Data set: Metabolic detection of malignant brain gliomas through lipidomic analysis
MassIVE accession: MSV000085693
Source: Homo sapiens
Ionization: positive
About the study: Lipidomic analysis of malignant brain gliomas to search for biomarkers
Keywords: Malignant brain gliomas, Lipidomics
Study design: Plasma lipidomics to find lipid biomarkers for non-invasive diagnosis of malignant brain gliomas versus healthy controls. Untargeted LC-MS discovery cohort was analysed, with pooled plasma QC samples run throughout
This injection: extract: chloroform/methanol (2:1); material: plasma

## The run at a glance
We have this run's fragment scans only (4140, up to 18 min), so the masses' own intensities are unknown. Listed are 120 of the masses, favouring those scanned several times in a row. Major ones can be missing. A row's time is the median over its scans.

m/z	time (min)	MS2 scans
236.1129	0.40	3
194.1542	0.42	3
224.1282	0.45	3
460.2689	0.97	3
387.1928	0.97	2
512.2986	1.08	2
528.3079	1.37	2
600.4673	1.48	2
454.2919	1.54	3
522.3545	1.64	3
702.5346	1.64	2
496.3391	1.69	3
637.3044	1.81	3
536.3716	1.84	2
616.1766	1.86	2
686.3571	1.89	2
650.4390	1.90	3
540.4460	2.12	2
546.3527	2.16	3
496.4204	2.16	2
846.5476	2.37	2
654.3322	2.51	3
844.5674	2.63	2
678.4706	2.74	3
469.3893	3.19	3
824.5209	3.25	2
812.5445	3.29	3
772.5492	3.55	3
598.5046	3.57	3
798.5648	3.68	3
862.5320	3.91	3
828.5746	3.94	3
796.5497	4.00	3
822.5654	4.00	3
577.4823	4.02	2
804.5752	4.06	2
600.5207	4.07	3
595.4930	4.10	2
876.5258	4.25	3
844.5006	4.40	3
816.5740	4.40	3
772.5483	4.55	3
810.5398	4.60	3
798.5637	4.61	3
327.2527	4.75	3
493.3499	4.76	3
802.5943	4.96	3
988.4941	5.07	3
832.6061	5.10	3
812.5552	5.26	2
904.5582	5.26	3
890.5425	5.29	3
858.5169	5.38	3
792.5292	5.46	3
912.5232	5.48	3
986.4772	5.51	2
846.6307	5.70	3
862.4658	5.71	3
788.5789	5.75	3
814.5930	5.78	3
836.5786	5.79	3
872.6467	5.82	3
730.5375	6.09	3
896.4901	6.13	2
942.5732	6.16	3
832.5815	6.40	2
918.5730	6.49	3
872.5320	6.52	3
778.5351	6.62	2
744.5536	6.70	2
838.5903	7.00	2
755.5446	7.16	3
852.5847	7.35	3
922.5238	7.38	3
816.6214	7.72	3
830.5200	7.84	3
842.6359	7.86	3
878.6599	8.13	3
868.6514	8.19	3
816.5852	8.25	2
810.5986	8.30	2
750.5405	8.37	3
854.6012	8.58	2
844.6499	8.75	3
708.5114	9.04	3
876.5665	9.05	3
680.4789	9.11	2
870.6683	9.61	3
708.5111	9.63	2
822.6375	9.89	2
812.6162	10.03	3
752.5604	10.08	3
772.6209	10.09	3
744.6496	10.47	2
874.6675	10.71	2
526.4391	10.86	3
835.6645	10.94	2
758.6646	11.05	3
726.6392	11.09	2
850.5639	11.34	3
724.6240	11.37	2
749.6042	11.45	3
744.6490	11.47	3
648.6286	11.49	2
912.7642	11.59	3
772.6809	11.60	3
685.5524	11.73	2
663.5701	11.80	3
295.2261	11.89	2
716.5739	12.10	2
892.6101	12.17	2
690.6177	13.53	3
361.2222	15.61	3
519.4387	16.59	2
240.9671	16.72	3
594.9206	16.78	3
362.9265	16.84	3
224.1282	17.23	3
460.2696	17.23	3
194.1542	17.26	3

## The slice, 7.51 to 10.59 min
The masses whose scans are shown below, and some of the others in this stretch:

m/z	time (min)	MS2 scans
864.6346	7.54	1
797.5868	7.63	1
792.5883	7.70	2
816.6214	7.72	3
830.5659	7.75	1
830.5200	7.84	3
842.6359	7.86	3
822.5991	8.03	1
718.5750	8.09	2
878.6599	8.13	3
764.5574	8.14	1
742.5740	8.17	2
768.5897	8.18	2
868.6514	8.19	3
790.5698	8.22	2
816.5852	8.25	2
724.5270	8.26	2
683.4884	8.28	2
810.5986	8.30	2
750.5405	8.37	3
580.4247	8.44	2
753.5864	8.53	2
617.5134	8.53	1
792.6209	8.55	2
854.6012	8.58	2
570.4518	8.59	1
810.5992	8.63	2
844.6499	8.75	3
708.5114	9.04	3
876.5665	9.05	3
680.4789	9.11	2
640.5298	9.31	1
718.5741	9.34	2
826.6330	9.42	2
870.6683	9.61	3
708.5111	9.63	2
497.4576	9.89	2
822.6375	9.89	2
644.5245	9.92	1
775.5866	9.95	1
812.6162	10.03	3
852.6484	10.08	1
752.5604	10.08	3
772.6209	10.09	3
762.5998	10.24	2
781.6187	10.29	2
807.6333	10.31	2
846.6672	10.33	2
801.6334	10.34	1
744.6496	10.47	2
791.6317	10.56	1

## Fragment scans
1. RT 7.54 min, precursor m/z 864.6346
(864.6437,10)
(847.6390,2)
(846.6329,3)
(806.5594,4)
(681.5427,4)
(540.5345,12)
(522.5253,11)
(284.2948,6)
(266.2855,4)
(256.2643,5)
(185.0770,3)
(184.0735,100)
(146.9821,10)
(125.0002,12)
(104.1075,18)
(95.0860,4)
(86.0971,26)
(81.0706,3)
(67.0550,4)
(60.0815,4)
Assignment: Neutral losses: C12H20O10 to 540.5345. Fragments with one fitting formula: 104.1075 C5H14NO+, 86.0971 C5H12N+.

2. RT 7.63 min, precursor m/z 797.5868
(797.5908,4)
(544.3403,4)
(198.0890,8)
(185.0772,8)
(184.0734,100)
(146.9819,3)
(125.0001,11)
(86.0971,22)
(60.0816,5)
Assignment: Best ion formula, uncertain: C45H83NO8P+.

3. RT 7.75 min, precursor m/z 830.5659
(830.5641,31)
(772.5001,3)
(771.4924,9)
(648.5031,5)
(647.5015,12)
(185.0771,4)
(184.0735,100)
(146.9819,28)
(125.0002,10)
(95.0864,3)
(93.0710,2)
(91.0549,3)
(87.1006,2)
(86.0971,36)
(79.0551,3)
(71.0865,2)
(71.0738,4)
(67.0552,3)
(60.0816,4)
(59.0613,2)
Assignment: The ion is C46H82NNaO8P+. Estimated probability 0.92. Class: Glycerophospholipids.
Peaks:
  60.0816: C3H10N+
  86.0971: C5H12N+
  146.9819: C2H5NaO4P+
  771.4924: C43H73NaO8P+ (loss of C3H9N)
  830.5641: precursor

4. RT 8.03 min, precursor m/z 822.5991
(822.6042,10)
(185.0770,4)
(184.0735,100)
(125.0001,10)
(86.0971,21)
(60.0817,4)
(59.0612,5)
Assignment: The ion is C45H86NNaO8P+. Estimated probability 0.96. Class: Glycerophospholipids. This ion alone may not settle the call.
Peaks:
  86.0971: C5H12N+
  822.6042: precursor

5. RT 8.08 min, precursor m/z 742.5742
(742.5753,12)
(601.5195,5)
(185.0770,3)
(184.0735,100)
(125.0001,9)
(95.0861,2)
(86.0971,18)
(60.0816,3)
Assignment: Level 3: PC O-34:3 | C42H80NO7P | [M+H]+.
Peaks:
  86.0971: C5H12N+
  125.0001: C2H6O4P+
  601.5195: C39H69O4+
  742.5753: precursor

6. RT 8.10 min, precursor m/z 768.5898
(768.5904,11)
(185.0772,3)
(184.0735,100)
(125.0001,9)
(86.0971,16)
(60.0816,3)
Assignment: [M+H]+ of PC O-36:4, C44H82NO7P (rule-based lipid annotation).
Peaks:
  86.0971: C5H12N+
  125.0001: C2H6O4P+
  768.5904: precursor

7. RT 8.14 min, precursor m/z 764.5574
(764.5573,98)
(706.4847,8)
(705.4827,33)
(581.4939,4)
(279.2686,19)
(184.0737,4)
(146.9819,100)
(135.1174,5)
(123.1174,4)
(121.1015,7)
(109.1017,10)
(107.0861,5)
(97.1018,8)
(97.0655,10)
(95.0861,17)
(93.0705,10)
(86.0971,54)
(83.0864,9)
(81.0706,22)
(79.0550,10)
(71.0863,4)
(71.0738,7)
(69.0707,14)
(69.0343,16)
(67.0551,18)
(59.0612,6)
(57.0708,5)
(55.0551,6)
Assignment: Appears at about the same time as scan 5, and the two masses fit one molecule, C42H80NO7P, as [M+H]+ there and [M+Na]+ here. So this ion is probably C42H80NNaO7P+.
Peaks:
  55.0551: C4H7+
  57.0708: C4H9+
  67.0551: C5H7+
  69.0343: C4H5O+
  69.0707: C5H9+
  71.0863: C5H11+
  79.0550: C6H7+
  81.0706: C6H9+
  83.0864: C6H11+
  86.0971: C5H12N+
  93.0705: C7H9+
  95.0861: C7H11+
  97.0655: C6H9O+
  97.1018: C7H13+
  107.0861: C8H11+
  109.1017: C8H13+
  121.1015: C9H13+
  135.1174: C10H15+
  146.9819: C2H5NaO4P+
  705.4827: C39H71NaO7P+ (loss of C3H9N)
  764.5573: precursor

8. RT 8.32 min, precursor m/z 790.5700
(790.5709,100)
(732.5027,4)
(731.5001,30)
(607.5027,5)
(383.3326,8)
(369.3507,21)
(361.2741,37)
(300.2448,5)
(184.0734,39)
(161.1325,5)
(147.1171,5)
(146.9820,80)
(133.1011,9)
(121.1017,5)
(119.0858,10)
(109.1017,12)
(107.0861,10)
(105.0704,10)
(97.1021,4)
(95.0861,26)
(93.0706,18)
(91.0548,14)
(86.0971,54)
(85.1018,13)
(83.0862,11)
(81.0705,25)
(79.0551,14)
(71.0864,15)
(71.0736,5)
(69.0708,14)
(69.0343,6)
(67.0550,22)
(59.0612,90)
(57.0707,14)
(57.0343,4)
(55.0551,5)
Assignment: This mass peaks at the same time as that of scan 6, and the two masses fit one molecule, C44H82NO7P, as [M+H]+ there and [M+Na]+ here. The ion is then C44H82NNaO7P+.
Peaks:
  55.0551: C4H7+
  57.0343: C3H5O+
  57.0707: C4H9+
  67.0550: C5H7+
  69.0343: C4H5O+
  69.0708: C5H9+
  71.0864: C5H11+
  79.0551: C6H7+
  81.0705: C6H9+
  83.0862: C6H11+
  85.1018: C6H13+
  86.0971: C5H12N+
  91.0548: C7H7+
  93.0706: C7H9+
  95.0861: C7H11+
  97.1021: C7H13+
  105.0704: C8H9+
  107.0861: C8H11+
  109.1017: C8H13+
  119.0858: C9H11+
  121.1017: C9H13+
  133.1011: C10H13+
  146.9820: C2H5NaO4P+
  147.1171: C11H15+
  161.1325: C12H17+
  383.3326: C27H43O+
  731.5001: C41H73NaO7P+ (loss of C3H9N)
  790.5709: precursor

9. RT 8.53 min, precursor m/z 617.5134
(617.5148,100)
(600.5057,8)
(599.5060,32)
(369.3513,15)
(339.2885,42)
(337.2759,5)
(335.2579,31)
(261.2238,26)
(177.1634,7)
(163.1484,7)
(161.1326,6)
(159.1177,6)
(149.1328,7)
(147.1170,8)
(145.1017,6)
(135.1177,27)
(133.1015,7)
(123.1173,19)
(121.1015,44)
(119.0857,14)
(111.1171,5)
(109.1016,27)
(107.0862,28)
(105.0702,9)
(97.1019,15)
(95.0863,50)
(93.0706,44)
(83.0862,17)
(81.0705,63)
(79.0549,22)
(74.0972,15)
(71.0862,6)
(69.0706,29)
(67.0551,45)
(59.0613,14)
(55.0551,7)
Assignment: Best ion formula, uncertain: C39H69O5+. Estimated probability 0.70.
Peaks:
  55.0551: C4H7+
  67.0551: C5H7+
  69.0706: C5H9+
  71.0862: C5H11+
  79.0549: C6H7+
  81.0705: C6H9+
  83.0862: C6H11+
  93.0706: C7H9+
  95.0863: C7H11+
  97.1019: C7H13+
  105.0702: C8H9+
  107.0862: C8H11+
  109.1016: C8H13+
  111.1171: C8H15+
  119.0857: C9H11+
  121.1015: C9H13+
  123.1173: C9H15+
  133.1015: C10H13+
  135.1177: C10H15+
  145.1017: C11H13+
  147.1170: C11H15+
  149.1328: C11H17+
  159.1177: C12H15+
  161.1326: C12H17+
  163.1484: C12H19+
  177.1634: C13H21+
  261.2238: C18H29O+
  335.2579: C21H35O3+
  337.2759: C21H37O3+
  369.3513: C27H45+
  599.5060: C39H67O4+ (loss of H2O)
  617.5148: precursor

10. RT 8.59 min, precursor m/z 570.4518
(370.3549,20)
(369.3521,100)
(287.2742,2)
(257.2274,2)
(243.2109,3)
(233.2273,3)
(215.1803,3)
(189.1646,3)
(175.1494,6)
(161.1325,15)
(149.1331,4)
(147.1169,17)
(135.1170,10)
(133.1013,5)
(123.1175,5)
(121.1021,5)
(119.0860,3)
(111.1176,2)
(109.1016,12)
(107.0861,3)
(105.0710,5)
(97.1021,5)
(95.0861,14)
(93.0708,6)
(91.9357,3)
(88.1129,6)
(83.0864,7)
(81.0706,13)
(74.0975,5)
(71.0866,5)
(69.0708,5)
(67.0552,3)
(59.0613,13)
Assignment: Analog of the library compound (CC(C)CCCC(C)C1CCC2C3CC=C4CC(NC(Cc5ccc(O)c(O)c5)C(=O)O)CCC4(C)C3CCC12C); mass difference +4.0313, +H4. 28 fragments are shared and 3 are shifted. Likely C36H59NO4, observed as [M+H]+. Suggests four more hydrogens. Treat the relationship as a lead only.
Peaks:
  67.0552: C5H7+
  69.0708: C5H9+
  71.0866: C5H11+
  81.0706: C6H9+
  83.0864: C6H11+
  93.0708: C7H9+
  95.0861: C7H11+
  97.1021: C7H13+
  105.0710: C8H9+
  107.0861: C8H11+
  109.1016: C8H13+
  111.1176: C8H15+
  119.0860: C9H11+
  121.1021: C9H13+
  123.1175: C9H15+
  133.1013: C10H13+
  135.1170: C10H15+
  147.1169: C11H15+
  149.1331: C11H17+
  161.1325: C12H17+
  175.1494: C13H19+
  189.1646: C14H21+
  215.1803: C16H23+
  233.2273: C17H29+
  243.2109: C18H27+
  257.2274: C19H29+
  287.2742: C21H35+
  369.3521: C27H45+

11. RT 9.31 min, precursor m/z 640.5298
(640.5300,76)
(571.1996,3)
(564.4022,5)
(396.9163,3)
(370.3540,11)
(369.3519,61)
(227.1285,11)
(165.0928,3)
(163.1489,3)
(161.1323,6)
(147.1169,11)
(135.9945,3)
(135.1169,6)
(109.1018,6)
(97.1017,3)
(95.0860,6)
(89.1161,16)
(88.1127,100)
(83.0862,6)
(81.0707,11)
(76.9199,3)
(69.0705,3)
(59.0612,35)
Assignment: The ion is C41H70NO4+. Estimated probability 0.90. Class: Steroids and steroid derivatives.
Peaks:
  81.0707: C6H9+
  83.0862: C6H11+
  95.0860: C7H11+
  109.1018: C8H13+
  135.1169: C10H15+
  147.1169: C11H15+
  161.1323: C12H17+
  227.1285: C12H19O4+
  369.3519: C27H45+
  640.5300: precursor

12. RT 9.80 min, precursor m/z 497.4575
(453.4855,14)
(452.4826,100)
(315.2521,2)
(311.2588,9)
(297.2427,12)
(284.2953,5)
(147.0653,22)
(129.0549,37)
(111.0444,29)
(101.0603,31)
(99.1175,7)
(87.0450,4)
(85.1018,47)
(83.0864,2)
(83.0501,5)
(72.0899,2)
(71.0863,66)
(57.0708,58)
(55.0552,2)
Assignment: The ion is C31H61O4+. Estimated probability 0.99. Class: Fatty Acyls.
Peaks:
  57.0708: C4H9+
  71.0863: C5H11+
  83.0501: C5H7O+
  85.1018: C6H13+
  99.1175: C7H15+
  101.0603: C5H9O2+
  111.0444: C6H7O2+
  129.0549: C6H9O3+
  147.0653: C6H11O4+
  297.2427: C18H33O3+
  311.2588: C19H35O3+

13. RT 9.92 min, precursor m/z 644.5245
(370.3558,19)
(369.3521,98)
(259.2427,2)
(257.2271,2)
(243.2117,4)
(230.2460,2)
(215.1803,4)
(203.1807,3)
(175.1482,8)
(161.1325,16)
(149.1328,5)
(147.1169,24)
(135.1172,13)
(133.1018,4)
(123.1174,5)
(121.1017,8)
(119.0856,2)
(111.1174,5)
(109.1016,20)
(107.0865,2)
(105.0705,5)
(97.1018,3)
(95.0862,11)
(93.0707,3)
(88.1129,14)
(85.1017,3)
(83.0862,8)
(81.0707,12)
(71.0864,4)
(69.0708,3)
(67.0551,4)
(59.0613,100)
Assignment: Best ion formula, uncertain: C40H70NO5+. Estimated probability 0.53.
Peaks:
  67.0551: C5H7+
  81.0707: C6H9+
  83.0862: C6H11+
  95.0862: C7H11+
  105.0705: C8H9+
  109.1016: C8H13+
  111.1174: C8H15+
  121.1017: C9H13+
  123.1174: C9H15+
  135.1172: C10H15+
  147.1169: C11H15+
  149.1328: C11H17+
  161.1325: C12H17+
  175.1482: C13H19+
  215.1803: C16H23+
  243.2117: C18H27+
  369.3521: C27H45+

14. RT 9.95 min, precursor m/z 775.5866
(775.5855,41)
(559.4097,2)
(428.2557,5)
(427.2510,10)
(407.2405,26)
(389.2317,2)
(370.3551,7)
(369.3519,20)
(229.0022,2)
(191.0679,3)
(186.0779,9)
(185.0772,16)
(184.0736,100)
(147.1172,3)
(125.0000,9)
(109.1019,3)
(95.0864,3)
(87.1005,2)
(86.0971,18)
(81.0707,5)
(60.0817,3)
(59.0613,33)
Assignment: Fragments with one fitting formula: 86.0971 C5H12N+, 81.0707 C6H9+, 59.0613 C2H7N2+.

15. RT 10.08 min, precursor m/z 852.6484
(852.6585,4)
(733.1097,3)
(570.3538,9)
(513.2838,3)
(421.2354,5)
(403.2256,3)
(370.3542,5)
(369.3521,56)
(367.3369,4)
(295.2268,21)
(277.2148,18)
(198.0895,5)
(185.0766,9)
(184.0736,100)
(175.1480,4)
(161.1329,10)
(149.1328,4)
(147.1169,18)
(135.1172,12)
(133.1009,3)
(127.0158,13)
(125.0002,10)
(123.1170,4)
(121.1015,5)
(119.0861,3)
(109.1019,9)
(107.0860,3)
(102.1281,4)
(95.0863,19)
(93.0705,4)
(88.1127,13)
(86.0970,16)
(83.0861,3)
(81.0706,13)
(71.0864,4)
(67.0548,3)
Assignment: Level 4: C49H91NO8P+.
Peaks:
  81.0706: C6H9+
  86.0970: C5H12N+
  88.1127: C5H14N+
  95.0863: C7H11+
  102.1281: C6H16N+
  109.1019: C8H13+
  121.1015: C9H13+
  123.1170: C9H15+
  125.0002: C2H6O4P+
  127.0158: C2H8O4P+
  135.1172: C10H15+
  147.1169: C11H15+
  149.1328: C11H17+
  161.1329: C12H17+
  198.0895: C6H17NO4P+
  295.2268: C18H31O3+
  369.3521: C27H45+
  421.2354: C20H38O7P+
  852.6585: precursor

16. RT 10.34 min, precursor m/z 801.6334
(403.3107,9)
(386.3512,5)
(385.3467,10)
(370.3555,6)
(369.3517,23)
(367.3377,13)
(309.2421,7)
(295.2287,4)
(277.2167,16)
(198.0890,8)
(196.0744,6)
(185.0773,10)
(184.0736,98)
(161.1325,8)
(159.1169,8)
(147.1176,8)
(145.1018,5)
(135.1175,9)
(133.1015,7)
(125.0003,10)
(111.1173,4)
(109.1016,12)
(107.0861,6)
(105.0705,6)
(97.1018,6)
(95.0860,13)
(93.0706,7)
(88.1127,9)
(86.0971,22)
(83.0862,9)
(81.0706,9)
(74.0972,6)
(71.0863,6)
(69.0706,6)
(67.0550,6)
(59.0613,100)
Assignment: Fragments with one fitting formula: 161.1325 C12H17+, 159.1169 C12H15+, 147.1176 C11H15+, 145.1018 C11H13+, 135.1175 C10H15+, 133.1015 C10H13+, 109.1016 C8H13+, 107.0861 C8H11+, 105.0705 C8H9+, 97.1018 C7H13+, 95.0860 C7H11+, 93.0706 C7H9+, 88.1127 C5H14N+, 86.0971 C5H12N+, 83.0862 C6H11+, 81.0706 C6H9+, 74.0972 C4H12N+, 71.0863 C5H11+, 69.0706 C5H9+, 67.0550 C5H7+, 59.0613 C2H7N2+.

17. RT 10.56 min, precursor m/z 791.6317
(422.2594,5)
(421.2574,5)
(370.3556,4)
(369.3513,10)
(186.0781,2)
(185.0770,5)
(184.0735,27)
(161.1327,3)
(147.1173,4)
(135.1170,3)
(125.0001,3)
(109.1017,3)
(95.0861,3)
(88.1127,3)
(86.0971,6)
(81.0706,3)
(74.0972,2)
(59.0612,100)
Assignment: Fragments with one fitting formula: 86.0971 C5H12N+, 59.0612 C2H7N2+.

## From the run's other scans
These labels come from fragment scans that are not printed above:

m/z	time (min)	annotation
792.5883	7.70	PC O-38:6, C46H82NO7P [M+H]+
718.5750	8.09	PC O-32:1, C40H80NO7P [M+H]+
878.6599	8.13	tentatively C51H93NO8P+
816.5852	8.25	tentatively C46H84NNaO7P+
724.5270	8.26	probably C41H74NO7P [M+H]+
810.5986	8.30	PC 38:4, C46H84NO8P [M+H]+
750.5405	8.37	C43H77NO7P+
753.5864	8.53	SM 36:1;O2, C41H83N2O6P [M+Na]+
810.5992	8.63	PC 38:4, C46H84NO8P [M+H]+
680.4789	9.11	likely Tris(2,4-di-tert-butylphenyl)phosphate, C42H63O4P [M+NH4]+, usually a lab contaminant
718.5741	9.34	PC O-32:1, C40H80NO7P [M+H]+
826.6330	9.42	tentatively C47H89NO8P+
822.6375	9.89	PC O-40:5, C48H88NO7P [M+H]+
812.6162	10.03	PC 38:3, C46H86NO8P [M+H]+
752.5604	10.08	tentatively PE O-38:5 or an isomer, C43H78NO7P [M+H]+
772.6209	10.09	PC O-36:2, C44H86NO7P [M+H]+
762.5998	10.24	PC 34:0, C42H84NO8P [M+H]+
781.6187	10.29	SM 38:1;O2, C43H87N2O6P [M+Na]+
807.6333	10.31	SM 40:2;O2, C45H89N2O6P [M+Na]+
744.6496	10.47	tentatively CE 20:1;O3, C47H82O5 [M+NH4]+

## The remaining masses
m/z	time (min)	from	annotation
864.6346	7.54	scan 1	unlabelled
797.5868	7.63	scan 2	perhaps an isotope peak of C45H83NO8P+
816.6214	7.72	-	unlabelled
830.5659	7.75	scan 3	C46H82NNaO8P+
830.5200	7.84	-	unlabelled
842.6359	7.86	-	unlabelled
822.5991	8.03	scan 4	probably C45H86NNaO8P+
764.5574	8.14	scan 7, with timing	probably [M+Na]+ of the molecule that gives 742.5740 (PC O-34:3)
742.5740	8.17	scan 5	PC O-34:3, C42H80NO7P [M+H]+
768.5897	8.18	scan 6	PC O-36:4, C44H82NO7P [M+H]+
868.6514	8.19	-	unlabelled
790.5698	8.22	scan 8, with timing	probably [M+Na]+ of the molecule that gives 768.5897 (PC O-36:4)
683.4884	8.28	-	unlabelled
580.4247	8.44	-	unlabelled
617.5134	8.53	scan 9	tentatively C39H69O5+
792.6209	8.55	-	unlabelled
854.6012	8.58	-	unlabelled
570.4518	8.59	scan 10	probably C36H59NO4 [M+H]+
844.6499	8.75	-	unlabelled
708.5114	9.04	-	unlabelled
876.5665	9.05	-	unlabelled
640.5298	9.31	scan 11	C41H70NO4+
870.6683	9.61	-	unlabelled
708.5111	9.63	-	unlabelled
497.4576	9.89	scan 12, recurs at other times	C31H61O4+ (perhaps background, or a peak's tail)
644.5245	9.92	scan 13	tentatively C40H70NO5+
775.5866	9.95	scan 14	unlabelled
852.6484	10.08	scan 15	C49H91NO8P+
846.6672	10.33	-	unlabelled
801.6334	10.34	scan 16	unlabelled
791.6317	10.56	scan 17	unlabelled

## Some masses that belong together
- At 8.17 min, 2 masses probably come from one molecule, PC O-34:3 (C42H80NO7P): 742.5740 [M+H]+ and 764.5574 [M+Na]+.
- At 8.18 min, 2 masses probably come from one molecule, PC O-36:4 (C44H82NO7P): 768.5897 [M+H]+ and 790.5698 [M+Na]+.